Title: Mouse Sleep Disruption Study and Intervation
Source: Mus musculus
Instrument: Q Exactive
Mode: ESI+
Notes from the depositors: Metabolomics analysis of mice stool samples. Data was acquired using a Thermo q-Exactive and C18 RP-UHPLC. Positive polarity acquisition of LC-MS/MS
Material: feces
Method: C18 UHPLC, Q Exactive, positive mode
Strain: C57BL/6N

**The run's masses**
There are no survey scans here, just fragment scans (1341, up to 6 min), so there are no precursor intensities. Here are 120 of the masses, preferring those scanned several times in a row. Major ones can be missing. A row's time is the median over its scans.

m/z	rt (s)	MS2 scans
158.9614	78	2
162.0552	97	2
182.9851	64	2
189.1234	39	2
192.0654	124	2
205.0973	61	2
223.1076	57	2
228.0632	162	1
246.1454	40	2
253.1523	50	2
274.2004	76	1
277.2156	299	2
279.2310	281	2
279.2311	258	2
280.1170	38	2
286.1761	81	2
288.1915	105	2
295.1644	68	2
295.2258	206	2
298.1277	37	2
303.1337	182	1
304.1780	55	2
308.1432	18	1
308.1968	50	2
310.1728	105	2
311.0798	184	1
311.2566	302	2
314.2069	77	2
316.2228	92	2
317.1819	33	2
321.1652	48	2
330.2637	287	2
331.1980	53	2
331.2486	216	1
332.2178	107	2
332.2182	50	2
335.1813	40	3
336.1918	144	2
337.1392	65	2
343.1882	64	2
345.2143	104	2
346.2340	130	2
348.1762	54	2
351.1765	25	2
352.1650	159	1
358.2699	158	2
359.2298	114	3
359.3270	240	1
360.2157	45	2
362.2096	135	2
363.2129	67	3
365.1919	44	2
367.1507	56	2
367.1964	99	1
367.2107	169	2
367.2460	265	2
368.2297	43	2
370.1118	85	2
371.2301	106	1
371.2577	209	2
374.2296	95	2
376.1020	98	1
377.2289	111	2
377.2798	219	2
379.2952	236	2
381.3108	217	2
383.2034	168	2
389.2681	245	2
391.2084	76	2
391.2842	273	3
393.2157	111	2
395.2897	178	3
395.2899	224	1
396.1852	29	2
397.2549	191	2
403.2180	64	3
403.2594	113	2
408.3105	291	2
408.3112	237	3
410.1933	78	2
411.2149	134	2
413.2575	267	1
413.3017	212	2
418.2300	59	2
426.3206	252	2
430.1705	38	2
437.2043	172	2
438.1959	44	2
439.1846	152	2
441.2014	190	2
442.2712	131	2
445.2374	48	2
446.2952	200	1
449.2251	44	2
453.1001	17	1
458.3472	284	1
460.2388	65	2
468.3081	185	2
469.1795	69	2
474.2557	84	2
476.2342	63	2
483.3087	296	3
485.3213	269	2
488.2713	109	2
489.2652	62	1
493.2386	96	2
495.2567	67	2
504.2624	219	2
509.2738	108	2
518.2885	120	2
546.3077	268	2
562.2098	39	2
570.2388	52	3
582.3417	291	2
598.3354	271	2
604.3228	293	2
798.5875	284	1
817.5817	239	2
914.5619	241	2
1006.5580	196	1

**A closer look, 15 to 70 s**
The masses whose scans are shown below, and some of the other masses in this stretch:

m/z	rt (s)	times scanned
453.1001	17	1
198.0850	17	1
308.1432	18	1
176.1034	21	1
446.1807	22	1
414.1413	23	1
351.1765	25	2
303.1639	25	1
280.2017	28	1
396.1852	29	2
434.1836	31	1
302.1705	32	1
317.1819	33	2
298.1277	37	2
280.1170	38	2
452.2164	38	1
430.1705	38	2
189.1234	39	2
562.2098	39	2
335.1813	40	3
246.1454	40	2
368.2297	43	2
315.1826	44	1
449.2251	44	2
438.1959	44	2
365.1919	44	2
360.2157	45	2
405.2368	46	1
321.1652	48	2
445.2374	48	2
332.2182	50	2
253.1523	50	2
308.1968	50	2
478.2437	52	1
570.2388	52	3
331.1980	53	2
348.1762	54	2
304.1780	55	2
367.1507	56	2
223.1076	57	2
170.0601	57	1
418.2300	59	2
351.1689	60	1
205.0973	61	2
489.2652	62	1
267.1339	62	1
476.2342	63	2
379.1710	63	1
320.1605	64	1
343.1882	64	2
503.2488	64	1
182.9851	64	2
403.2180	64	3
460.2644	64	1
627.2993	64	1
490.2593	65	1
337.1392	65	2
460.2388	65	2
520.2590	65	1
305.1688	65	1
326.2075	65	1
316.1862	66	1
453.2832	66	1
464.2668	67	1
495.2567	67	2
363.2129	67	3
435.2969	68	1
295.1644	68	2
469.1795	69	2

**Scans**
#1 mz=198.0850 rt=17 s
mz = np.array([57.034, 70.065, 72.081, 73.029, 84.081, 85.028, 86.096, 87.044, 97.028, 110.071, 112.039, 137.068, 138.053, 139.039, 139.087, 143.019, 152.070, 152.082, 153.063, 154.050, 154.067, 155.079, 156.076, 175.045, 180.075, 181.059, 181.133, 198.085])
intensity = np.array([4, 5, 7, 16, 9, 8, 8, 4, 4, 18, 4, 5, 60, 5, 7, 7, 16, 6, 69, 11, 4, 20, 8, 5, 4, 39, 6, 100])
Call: Likely Citrulline, NC(=O)NCCCC(N)C(=O)O (C6H13N3O3, [M+Na]+).
Annotated peaks: 57.034 C3H5O+ | 70.065 C4H8N+ | 72.081 C4H10N+ | 73.029 C3H5O2+ | 84.081 C5H10N+ | 85.028 C4H5O2+ | 86.096 C5H12N+ | 87.044 C4H7O2+ | 97.028 C5H5O2+ | 110.071 C5H8N3+ | 112.039 C5H6NO2+ | 137.068 C5H10N2NaO+ (CH3NO2 lost) | 138.053 C5H9NNaO2+ (CH4N2O lost) | 153.063 C5H10N2NaO2+ (CH3NO lost) | 155.079 C5H12N2NaO2+ (HNCO lost) | 156.076 C6H10N3O2+ | 180.075 C6H11N3NaO2+ (H2O lost) | 181.059 C6H10N2NaO3+ (NH3 lost) | 198.085 C6H13N3NaO3+ (precursor)
Ranked candidates for C6H13N3O3 [M+Na]+: Citrulline, NC(=O)NCCCC(N)C(=O)O, p=79% | something else, p=21%

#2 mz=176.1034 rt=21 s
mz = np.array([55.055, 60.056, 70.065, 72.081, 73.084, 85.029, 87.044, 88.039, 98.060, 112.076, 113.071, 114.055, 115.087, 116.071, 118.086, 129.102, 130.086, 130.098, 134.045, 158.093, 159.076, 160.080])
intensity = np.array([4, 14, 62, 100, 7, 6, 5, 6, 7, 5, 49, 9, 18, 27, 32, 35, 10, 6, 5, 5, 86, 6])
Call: Comes out with scan 1, and the two masses fit one molecule, C6H13N3O3, as [M+Na]+ there and [M+H]+ here. Tentatively Citrulline, NC(=O)NCCCC(N)C(=O)O (C6H13N3O3, [M+H]+). Likely class: Carboxylic acids and derivatives.
Annotated peaks: 55.055 C4H7+ | 70.065 C4H8N+ | 72.081 C4H10N+ | 85.029 C4H5O2+ (C2H9N3O lost) | 87.044 C4H7O2+ (C2H7N3O lost) | 88.039 C3H6NO2+ (C3H8N2O lost) | 98.060 C5H8NO+ (CH6N2O2 lost) | 113.071 C5H9N2O+ (CH5NO2 lost) | 114.055 C5H8NO2+ (CH6N2O lost) | 115.087 C5H11N2O+ (CH3NO2 lost) | 116.071 C5H10NO2+ (CH4N2O lost) | 118.086 C5H12NO2+ (CH2N2O lost) | 130.098 C5H12N3O+ (CH2O2 lost) | 158.093 C6H12N3O2+ (H2O lost) | 159.076 C6H11N2O3+ (NH3 lost)
Ranked candidates for C6H13N3O3 [M+H]+: Citrulline, NC(=O)NCCCC(N)C(=O)O, p=62% | something else, p=38%

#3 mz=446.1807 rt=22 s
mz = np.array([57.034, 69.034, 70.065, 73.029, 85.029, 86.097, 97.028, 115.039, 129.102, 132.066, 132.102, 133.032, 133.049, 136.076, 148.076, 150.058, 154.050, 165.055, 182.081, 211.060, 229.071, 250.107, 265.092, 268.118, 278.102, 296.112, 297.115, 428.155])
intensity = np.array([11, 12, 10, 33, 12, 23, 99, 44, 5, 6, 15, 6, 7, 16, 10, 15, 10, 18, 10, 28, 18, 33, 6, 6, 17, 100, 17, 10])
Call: Formula candidates: C23H28NO8+ 0.78. If C23H28NO8+: peaks explained: 296.112 C14H18NO6+, 278.102 C14H16NO5+, 268.118 C13H18NO5+, 265.092 C10H17O8+, 250.107 C13H16NO4+, 229.071 C10H13O6+, 211.060 C10H11O5+, 182.081 C9H12NO3+, 165.055 C9H9O3+, 154.050 C7H8NO3+, 133.049 C5H9O4+, 115.039 C5H7O3+, 97.028 C5H5O2+, 85.029 C4H5O2+, 73.029 C3H5O2+, 69.034 C4H5O+, 57.034 C3H5O+.

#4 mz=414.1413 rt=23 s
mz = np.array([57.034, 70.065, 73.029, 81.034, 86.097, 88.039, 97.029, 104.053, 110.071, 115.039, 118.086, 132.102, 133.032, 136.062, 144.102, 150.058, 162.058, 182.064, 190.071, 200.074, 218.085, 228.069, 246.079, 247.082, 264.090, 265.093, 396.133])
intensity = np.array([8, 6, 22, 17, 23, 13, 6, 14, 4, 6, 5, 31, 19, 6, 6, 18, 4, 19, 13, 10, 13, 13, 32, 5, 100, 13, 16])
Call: Small ions: 115.039 C5H7O3+, 97.029 C5H5O2+, 88.039 C3H6NO2+, 86.097 C5H12N+, 81.034 C5H5O+, 73.029 C3H5O2+, 70.065 C4H8N+, 57.034 C3H5O+. Commonly read as 86.097 (leucine or isoleucine immonium), though other structures fit. Formula candidates: C15H28NO10S+ 0.35.

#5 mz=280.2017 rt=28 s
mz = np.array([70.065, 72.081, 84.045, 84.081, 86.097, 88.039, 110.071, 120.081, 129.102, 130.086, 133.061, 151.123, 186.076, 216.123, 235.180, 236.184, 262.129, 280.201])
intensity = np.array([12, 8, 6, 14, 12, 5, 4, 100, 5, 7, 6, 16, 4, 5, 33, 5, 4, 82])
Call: Precursor loses CH3NO to 235.180. Small ions: 151.123 C9H15N2+, 88.039 C3H6NO2+, 86.097 C5H12N+, 84.081 C5H10N+, 84.045 C4H6NO+, 72.081 C4H10N+, 70.065 C4H8N+. Formula candidates: C15H26N3O2+ 0.24.

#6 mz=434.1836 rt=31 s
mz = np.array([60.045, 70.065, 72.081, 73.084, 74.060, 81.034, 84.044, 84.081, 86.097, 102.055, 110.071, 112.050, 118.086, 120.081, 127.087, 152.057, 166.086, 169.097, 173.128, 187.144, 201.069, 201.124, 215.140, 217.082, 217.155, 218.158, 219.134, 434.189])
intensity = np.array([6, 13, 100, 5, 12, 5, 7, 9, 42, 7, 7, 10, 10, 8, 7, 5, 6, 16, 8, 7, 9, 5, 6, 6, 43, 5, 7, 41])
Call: Formula candidates: C21H29N3O5P+ 0.68. The first would be C21H28N3O5P as [M+H]+. If C21H29N3O5P+: fragments: 201.069 C16H9+, 187.144 C9H19N2O2+, 173.128 C8H17N2O2+, 169.097 C8H13N2O2+, 166.086 C9H12NO2+, 127.087 C6H11N2O+, 118.086 C5H12NO2+, 112.050 C4H6N3O+, 110.071 C5H8N3+, 102.055 C4H8NO2+, 86.097 C5H12N+, 84.081 C5H10N+, 84.044 C4H6NO+, 81.034 C5H5O+, 74.060 C3H8NO+, 72.081 C4H10N+, 70.065 C4H8N+, 60.045 C2H6NO+.

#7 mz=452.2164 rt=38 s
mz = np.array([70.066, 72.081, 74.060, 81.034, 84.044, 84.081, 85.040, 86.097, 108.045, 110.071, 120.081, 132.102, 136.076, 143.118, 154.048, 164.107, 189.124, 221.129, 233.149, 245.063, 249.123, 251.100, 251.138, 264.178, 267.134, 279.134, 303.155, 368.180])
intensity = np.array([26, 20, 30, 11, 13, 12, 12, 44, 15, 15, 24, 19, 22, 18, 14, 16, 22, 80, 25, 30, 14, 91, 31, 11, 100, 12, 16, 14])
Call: Small ions: 164.107 C10H14NO+, 108.045 C6H6NO+, 86.097 C5H12N+, 85.040 C3H5N2O+, 84.081 C5H10N+, 84.044 C4H6NO+, 81.034 C5H5O+, 74.060 C3H8NO+, 72.081 C4H10N+, 70.066 C4H8N+. Commonly read as 86.097 (leucine or isoleucine immonium), 70.066 (proline immonium), though other structures fit.

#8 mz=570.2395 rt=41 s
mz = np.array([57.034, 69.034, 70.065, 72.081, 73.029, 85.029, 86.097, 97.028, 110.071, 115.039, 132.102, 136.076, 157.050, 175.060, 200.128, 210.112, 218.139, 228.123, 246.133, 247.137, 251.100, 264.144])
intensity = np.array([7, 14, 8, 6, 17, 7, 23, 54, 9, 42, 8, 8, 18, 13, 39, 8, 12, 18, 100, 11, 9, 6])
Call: Ion C23H40NO15+, likely [M+H]+ of C23H39NO15; structure open.
Annotated peaks: 57.034 C3H5O+ | 69.034 C4H5O+ | 70.065 C4H8N+ | 72.081 C4H10N+ | 73.029 C3H5O2+ | 85.029 C4H5O2+ | 86.097 C5H12N+ | 97.028 C5H5O2+ | 115.039 C5H7O3+ | 132.102 C6H14NO2+ | 136.076 C8H10NO+ | 157.050 C7H9O4+ | 175.060 C7H11O5+ | 200.128 C10H18NO3+ | 210.112 C11H16NO3+ | 218.139 C10H20NO4+ | 228.123 C11H18NO4+ | 246.133 C11H20NO5+ | 264.144 C11H22NO6+

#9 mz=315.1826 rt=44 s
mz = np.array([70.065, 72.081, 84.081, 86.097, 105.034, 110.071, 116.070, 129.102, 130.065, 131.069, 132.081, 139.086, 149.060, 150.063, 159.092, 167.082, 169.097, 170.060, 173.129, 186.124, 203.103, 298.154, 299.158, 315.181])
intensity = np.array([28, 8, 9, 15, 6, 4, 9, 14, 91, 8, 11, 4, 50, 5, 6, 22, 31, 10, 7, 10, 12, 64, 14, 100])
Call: Ion C17H23N4O2+, likely [M+H]+ of C17H22N4O2; structure open.
Annotated peaks: 70.065 C4H8N+ | 72.081 C4H10N+ | 84.081 C5H10N+ | 86.097 C5H12N+ | 105.034 C7H5O+ | 110.071 C5H8N3+ | 116.070 C5H10NO2+ | 129.102 C6H13N2O+ | 130.065 C9H8N+ | 132.081 C9H10N+ | 139.086 C7H11N2O+ | 149.060 C9H9O2+ | 159.092 C10H11N2+ | 167.082 C8H11N2O2+ | 169.097 C8H13N2O2+ | 170.060 C11H8NO+ | 173.129 C8H17N2O2+ | 186.124 C8H16N3O2+ | 298.154 C17H20N3O2+ (NH3 lost) | 315.181 C17H23N4O2+ (precursor)

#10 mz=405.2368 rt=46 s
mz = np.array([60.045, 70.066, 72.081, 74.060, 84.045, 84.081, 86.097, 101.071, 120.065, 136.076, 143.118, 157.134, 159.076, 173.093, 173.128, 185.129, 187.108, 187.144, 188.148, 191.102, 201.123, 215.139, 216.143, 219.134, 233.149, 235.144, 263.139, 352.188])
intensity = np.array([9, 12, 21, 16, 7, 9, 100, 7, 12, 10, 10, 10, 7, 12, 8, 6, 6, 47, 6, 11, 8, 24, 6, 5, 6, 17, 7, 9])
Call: Small ions: 159.076 C6H11N2O3+, 101.071 C4H9N2O+, 86.097 C5H12N+, 84.081 C5H10N+, 84.045 C4H6NO+, 74.060 C3H8NO+, 72.081 C4H10N+, 70.066 C4H8N+, 60.045 C2H6NO+. Commonly read as 86.097 (leucine or isoleucine immonium), though other structures fit. Formula candidates: C22H33N2O5+ 0.42.

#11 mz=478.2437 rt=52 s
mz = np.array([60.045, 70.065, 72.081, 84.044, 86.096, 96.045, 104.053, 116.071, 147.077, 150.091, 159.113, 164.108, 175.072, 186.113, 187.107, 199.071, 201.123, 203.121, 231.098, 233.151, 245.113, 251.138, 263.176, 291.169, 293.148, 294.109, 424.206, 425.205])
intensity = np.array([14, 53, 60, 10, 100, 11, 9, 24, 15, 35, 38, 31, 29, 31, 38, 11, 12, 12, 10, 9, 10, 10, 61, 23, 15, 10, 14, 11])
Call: Small ions: 164.108 C10H14NO+, 147.077 C5H11N2O3+, 116.071 C5H10NO2+, 96.045 C5H6NO+, 86.096 C5H12N+, 84.044 C4H6NO+, 72.081 C4H10N+, 70.065 C4H8N+, 60.045 C2H6NO+. Commonly read as 86.096 (leucine or isoleucine immonium), 70.065 (proline immonium), though other structures fit.

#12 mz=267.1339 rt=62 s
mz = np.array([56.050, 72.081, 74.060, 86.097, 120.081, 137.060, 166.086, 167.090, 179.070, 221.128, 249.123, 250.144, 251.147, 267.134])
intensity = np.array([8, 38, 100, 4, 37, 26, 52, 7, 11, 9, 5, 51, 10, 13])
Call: Likely H-Thr-Phe-OH, CC(O)C(N)C(=O)NC(Cc1ccccc1)C(=O)O or a close isomer (C13H18N2O4, [M+H]+). Likely class: Carboxylic acids and derivatives.
Annotated peaks: 56.050 C3H6N+ | 72.081 C4H10N+ | 74.060 C3H8NO+ | 86.097 C5H12N+ | 137.060 C8H9O2+ | 166.086 C9H12NO2+ | 179.070 C10H11O3+ (C3H8N2O lost) | 221.128 C12H17N2O2+ (CH2O2 lost) | 249.123 C13H17N2O3+ (H2O lost) | 267.134 C13H19N2O4+ (precursor)

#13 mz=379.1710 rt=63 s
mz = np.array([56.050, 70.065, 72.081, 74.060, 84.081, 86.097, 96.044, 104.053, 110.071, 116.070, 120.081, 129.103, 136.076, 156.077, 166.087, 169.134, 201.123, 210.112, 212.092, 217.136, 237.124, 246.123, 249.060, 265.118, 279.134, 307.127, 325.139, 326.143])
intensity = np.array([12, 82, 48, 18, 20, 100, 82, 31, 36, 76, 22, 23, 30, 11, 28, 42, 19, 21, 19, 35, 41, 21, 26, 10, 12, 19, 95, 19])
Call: Precursor loses 3 H2O to 325.139. Small ions: 169.134 C9H17N2O+, 129.103 C6H13N2O+, 116.070 C5H10NO2+, 86.097 C5H12N+, 84.081 C5H10N+, 74.060 C3H8NO+, 72.081 C4H10N+, 70.065 C4H8N+, 56.050 C3H6N+. Commonly read as 86.097 (leucine or isoleucine immonium), 84.081 (lysine or pipecolate immonium), 70.065 (proline immonium), though other structures fit.

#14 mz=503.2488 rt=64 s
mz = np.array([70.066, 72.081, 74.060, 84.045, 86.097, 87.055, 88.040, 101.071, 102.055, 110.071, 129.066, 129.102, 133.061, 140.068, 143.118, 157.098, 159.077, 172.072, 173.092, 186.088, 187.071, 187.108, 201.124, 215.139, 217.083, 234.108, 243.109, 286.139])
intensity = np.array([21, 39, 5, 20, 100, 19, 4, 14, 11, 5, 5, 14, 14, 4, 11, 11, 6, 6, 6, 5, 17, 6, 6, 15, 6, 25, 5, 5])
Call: Small ions: 159.077 C6H11N2O3+, 102.055 C4H8NO2+, 101.071 C4H9N2O+, 87.055 C3H7N2O+, 86.097 C5H12N+, 84.045 C4H6NO+, 72.081 C4H10N+, 70.066 C4H8N+. Commonly read as 86.097 (leucine or isoleucine immonium), 84.045 (glutamate or glutamine fragment), 70.066 (proline immonium), though other structures fit.

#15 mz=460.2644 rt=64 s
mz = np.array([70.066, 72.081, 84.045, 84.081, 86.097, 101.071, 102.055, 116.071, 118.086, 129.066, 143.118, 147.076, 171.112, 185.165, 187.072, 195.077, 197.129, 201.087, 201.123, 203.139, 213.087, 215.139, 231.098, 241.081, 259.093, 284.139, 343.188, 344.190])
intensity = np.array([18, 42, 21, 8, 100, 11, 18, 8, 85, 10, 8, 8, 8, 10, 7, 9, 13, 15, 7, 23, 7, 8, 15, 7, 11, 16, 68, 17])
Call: Small ions: 147.076 C5H11N2O3+, 143.118 C7H15N2O+, 129.066 C5H9N2O2+, 118.086 C5H12NO2+, 116.071 C5H10NO2+, 102.055 C4H8NO2+, 101.071 C4H9N2O+, 86.097 C5H12N+, 84.081 C5H10N+, 84.045 C4H6NO+, 72.081 C4H10N+, 70.066 C4H8N+. Commonly read as 86.097 (leucine or isoleucine immonium), 84.045 (glutamate or glutamine fragment), 70.066 (proline immonium), though other structures fit. Formula candidates: C21H38N3O8+ 0.19.

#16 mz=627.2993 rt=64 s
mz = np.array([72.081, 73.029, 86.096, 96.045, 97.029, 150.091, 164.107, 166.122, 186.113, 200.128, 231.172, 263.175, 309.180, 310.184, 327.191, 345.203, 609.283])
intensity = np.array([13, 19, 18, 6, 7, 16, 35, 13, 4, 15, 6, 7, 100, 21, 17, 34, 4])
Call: Small ions: 97.029 C5H5O2+, 96.045 C5H6NO+, 86.096 C5H12N+, 73.029 C3H5O2+, 72.081 C4H10N+. Commonly read as 86.096 (leucine or isoleucine immonium), though other structures fit.

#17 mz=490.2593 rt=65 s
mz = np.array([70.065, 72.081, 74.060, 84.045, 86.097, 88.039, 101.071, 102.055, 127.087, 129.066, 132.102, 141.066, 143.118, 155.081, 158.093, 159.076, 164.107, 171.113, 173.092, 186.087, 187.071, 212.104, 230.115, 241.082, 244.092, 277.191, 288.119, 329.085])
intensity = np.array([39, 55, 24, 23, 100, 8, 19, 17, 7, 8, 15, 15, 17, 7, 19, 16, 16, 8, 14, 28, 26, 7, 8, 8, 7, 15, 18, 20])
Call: Small ions: 159.076 C6H11N2O3+, 143.118 C7H15N2O+, 141.066 C6H9N2O2+, 129.066 C5H9N2O2+, 102.055 C4H8NO2+, 101.071 C4H9N2O+, 88.039 C3H6NO2+, 86.097 C5H12N+, 84.045 C4H6NO+, 74.060 C3H8NO+, 72.081 C4H10N+, 70.065 C4H8N+. Commonly read as 86.097 (leucine or isoleucine immonium), 84.045 (glutamate or glutamine fragment), 70.065 (proline immonium), though other structures fit.

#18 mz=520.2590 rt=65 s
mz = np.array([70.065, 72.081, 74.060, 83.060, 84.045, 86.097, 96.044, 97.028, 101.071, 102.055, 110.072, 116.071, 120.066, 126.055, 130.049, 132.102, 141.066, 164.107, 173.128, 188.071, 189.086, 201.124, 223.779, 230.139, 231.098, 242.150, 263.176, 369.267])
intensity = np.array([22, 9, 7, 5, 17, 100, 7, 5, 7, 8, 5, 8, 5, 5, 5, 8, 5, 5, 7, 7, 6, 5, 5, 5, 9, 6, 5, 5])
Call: Small ions: 130.049 C5H8NO3+, 116.071 C5H10NO2+, 102.055 C4H8NO2+, 101.071 C4H9N2O+, 86.097 C5H12N+, 84.045 C4H6NO+, 74.060 C3H8NO+, 72.081 C4H10N+, 70.065 C4H8N+. Commonly read as 86.097 (leucine or isoleucine immonium), 84.045 (glutamate or glutamine fragment), 70.065 (proline immonium), though other structures fit.

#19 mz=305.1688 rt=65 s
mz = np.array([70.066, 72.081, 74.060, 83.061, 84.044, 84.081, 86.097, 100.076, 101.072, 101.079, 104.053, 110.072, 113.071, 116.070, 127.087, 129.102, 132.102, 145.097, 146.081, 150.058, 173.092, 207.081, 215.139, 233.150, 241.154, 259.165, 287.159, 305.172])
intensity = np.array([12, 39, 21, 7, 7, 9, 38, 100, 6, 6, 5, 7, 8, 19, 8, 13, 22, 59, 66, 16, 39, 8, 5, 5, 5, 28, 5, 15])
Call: Formula candidates: C13H25N2O6+ 0.82. The first would be C13H24N2O6 as [M+H]+. If C13H25N2O6+: assigned ions: 287.159 C13H23N2O5+, 259.165 C12H23N2O4+, 241.154 C12H21N2O3+, 233.150 C10H21N2O4+, 215.139 C10H19N2O3+, 173.092 C7H13N2O3+, 146.081 C6H12NO3+, 145.097 C6H13N2O2+, 132.102 C6H14NO2+, 129.102 C6H13N2O+, 127.087 C6H11N2O+, 116.070 C5H10NO2+, 113.071 C5H9N2O+, 101.072 C4H9N2O+, 100.076 C5H10NO+, 86.097 C5H12N+, 84.081 C5H10N+, 84.044 C4H6NO+, 83.061 C4H7N2+, 74.060 C3H8NO+, 72.081 C4H10N+, 70.066 C4H8N+.

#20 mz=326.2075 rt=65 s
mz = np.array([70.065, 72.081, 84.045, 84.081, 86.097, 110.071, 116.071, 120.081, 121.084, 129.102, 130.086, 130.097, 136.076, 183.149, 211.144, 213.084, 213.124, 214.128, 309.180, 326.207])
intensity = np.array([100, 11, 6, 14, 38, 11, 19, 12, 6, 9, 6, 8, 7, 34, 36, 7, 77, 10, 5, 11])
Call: Tentatively Ile-Pro-Pro, CCC(C)C(N)C(=O)N1CCCC1C(=O)N1CCCC1C(=O)O or a related isomer (C16H27N3O4, [M+H]+).
Annotated peaks: 70.065 C4H8N+ | 72.081 C4H10N+ | 84.045 C4H6NO+ | 84.081 C5H10N+ | 86.097 C5H12N+ | 110.071 C5H8N3+ | 116.071 C5H10NO2+ | 129.102 C6H13N2O+ | 130.086 C6H12NO2+ | 130.097 C5H12N3O+ | 136.076 C8H10NO+ | 183.149 C10H19N2O+ | 211.144 C11H19N2O2+ | 213.124 C10H17N2O3+ | 309.180 C16H25N2O4+ (NH3 lost) | 326.207 C16H28N3O4+ (precursor)

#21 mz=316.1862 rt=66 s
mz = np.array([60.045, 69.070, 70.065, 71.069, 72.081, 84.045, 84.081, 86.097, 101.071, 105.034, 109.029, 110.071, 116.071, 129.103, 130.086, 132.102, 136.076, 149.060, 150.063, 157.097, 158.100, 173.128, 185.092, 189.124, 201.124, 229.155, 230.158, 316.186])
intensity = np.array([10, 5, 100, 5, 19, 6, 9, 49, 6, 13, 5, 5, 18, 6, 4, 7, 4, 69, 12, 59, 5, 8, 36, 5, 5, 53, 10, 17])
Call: Tentatively Ser-Pro-Ile, CCC(C)C(NC(=O)C1CCCN1C(=O)C(N)CO)C(=O)O or a related isomer (C14H25N3O5, [M+H]+).
Annotated peaks: 60.045 C2H6NO+ | 69.070 C5H9+ | 70.065 C4H8N+ | 72.081 C4H10N+ | 84.045 C4H6NO+ | 84.081 C5H10N+ | 86.097 C5H12N+ | 101.071 C4H9N2O+ | 105.034 C7H5O+ | 109.029 C6H5O2+ | 110.071 C5H8N3+ | 116.071 C5H10NO2+ | 129.103 C6H13N2O+ | 130.086 C6H12NO2+ | 132.102 C6H14NO2+ | 136.076 C8H10NO+ | 149.060 C9H9O2+ | 157.097 C7H13N2O2+ | 173.128 C8H17N2O2+ | 185.092 C8H13N2O3+ | 189.124 C8H17N2O3+ | 201.124 C9H17N2O3+ | 229.155 C11H21N2O3+ (C3H5NO2 lost) | 316.186 C14H26N3O5+ (precursor)
Ranked candidates for C14H25N3O5 [M+H]+: Ser-Pro-Ile, CCC(C)C(NC(=O)C1CCCN1C(=O)C(N)CO)C(=O)O, p=14% | something else, p=86%

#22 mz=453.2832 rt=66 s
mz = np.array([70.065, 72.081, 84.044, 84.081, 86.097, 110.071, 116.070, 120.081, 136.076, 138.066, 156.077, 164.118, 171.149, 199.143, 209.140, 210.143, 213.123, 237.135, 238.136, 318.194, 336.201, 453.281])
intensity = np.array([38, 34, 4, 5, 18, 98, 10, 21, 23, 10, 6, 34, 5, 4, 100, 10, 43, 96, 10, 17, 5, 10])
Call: Ion C21H37N6O5+, likely [M+H]+ of C21H36N6O5; structure open.
Annotated peaks: 70.065 C4H8N+ | 72.081 C4H10N+ | 84.044 C4H6NO+ | 84.081 C5H10N+ | 86.097 C5H12N+ | 110.071 C5H8N3+ | 116.070 C5H10NO2+ | 136.076 C8H10NO+ | 138.066 C6H8N3O+ | 156.077 C6H10N3O2+ | 164.118 C9H14N3+ | 171.149 C9H19N2O+ | 199.143 C10H19N2O2+ | 209.140 C10H17N4O+ | 213.123 C10H17N2O3+ | 237.135 C11H17N4O2+ | 336.201 C16H26N5O3+ | 453.281 C21H37N6O5+ (precursor)
Ranked candidates for C21H36N6O5 [M+H]+: CC(C)C(NC(=O)C(NC(=O)C(NC(=O)C(N)Cc1cnc[nH]1)C(C)C)C(C)C)C(=O)O (in silico), p=16% | something else, p=84%

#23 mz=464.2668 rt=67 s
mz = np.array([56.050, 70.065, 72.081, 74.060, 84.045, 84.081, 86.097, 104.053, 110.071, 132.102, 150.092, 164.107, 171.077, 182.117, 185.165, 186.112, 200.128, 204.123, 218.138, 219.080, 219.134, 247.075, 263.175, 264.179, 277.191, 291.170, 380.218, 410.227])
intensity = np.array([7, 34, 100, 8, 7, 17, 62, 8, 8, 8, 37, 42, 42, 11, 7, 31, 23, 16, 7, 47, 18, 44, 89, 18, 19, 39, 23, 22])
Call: Small ions: 164.107 C10H14NO+, 150.092 C9H12NO+, 86.097 C5H12N+, 84.081 C5H10N+, 84.045 C4H6NO+, 74.060 C3H8NO+, 72.081 C4H10N+, 70.065 C4H8N+, 56.050 C3H6N+. Commonly read as 86.097 (leucine or isoleucine immonium), 84.081 (lysine or pipecolate immonium), 70.065 (proline immonium), though other structures fit.

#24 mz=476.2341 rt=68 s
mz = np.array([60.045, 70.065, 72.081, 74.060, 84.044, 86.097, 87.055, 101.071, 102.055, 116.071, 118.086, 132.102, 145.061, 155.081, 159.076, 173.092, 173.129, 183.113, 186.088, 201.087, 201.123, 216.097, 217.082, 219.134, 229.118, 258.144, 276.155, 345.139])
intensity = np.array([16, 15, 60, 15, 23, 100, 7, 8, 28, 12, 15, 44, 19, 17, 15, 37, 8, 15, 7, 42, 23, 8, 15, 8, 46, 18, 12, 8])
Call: Best ion formula, uncertain: C19H34N5O9+.
Annotated peaks: 60.045 C2H6NO+ | 70.065 C4H8N+ | 72.081 C4H10N+ | 74.060 C3H8NO+ | 84.044 C4H6NO+ | 86.097 C5H12N+ | 87.055 C3H7N2O+ | 101.071 C4H9N2O+ | 102.055 C4H8NO2+ | 116.071 C5H10NO2+ | 118.086 C5H12NO2+ | 132.102 C6H14NO2+ | 145.061 C5H9N2O3+ | 155.081 C7H11N2O2+ | 159.076 C6H11N2O3+ | 173.092 C7H13N2O3+ | 173.129 C8H17N2O2+ | 183.113 C9H15N2O2+ | 186.088 C7H12N3O3+ | 201.087 C8H13N2O4+ | 201.123 C9H17N2O3+ | 216.097 C8H14N3O4+ | 217.082 C8H13N2O5+ | 219.134 C9H19N2O4+ | 229.118 C10H17N2O4+ | 258.144 C11H20N3O4+ | 276.155 C11H22N3O5+ | 345.139 C13H21N4O7+

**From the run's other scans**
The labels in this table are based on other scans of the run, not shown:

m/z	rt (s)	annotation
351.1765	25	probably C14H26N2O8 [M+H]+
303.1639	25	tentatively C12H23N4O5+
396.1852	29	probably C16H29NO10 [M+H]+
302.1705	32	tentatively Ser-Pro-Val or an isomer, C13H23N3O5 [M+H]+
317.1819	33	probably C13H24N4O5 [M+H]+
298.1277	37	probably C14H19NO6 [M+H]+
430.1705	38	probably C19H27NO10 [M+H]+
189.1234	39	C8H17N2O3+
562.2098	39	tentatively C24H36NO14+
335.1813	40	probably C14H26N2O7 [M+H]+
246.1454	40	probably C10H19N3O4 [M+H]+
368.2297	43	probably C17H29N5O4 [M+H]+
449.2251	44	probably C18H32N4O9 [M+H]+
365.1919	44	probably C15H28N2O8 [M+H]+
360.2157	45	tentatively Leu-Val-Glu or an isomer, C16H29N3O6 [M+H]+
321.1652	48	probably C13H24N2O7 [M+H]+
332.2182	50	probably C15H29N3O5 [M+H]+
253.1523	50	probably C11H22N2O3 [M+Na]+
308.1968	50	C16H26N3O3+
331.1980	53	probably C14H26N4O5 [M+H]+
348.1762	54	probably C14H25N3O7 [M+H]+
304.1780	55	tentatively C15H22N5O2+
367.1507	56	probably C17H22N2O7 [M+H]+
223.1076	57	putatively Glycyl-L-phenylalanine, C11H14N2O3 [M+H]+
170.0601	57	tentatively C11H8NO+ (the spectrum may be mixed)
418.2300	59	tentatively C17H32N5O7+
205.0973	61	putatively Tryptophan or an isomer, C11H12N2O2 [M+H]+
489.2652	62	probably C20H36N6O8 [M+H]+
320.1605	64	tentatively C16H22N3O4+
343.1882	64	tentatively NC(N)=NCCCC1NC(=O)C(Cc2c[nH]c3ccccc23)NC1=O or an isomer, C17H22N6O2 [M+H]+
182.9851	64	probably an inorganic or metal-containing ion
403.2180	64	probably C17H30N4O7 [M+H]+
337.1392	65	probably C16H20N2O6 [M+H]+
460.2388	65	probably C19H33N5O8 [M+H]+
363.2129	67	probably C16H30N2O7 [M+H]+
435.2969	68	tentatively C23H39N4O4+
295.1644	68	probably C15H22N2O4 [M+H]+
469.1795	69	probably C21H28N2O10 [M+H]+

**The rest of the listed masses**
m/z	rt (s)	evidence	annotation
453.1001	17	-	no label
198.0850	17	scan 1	likely Citrulline, C6H13N3O3 [M+Na]+
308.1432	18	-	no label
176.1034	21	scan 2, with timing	probably [M+H]+ of the molecule that gives 198.0850 (likely Citrulline)
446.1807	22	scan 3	no label
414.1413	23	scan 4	no label
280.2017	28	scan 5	no label
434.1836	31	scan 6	no label
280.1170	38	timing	probably [M+H-H2O]+ of the molecule that gives 298.1277 (C14H19NO6)
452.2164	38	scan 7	no label
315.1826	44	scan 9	probably C17H22N4O2 [M+H]+
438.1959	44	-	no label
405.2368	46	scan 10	no label
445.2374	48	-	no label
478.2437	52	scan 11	no label
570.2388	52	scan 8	probably C23H39NO15 [M+H]+
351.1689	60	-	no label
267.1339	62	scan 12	likely H-Thr-Phe-OH or an isomer, C13H18N2O4 [M+H]+
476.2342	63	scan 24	tentatively C19H34N5O9+
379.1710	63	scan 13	no label
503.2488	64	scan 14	no label
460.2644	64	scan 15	no label
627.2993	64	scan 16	no label
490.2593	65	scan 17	no label
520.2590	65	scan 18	no label
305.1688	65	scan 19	no label
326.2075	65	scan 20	tentatively Ile-Pro-Pro or an isomer, C16H27N3O4 [M+H]+
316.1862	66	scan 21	tentatively Ser-Pro-Ile or an isomer, C14H25N3O5 [M+H]+
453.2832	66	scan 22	probably C21H36N6O5 [M+H]+
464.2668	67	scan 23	no label
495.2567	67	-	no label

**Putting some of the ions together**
- At 17 s, 2 masses probably come from one molecule, likely Citrulline (C6H13N3O3): 198.0850 [M+Na]+ and 176.1034 [M+H]+.
- At 37 s, 2 masses probably come from one molecule, C14H19NO6: 298.1277 [M+H]+ and 280.1170 [M+H-H2O]+.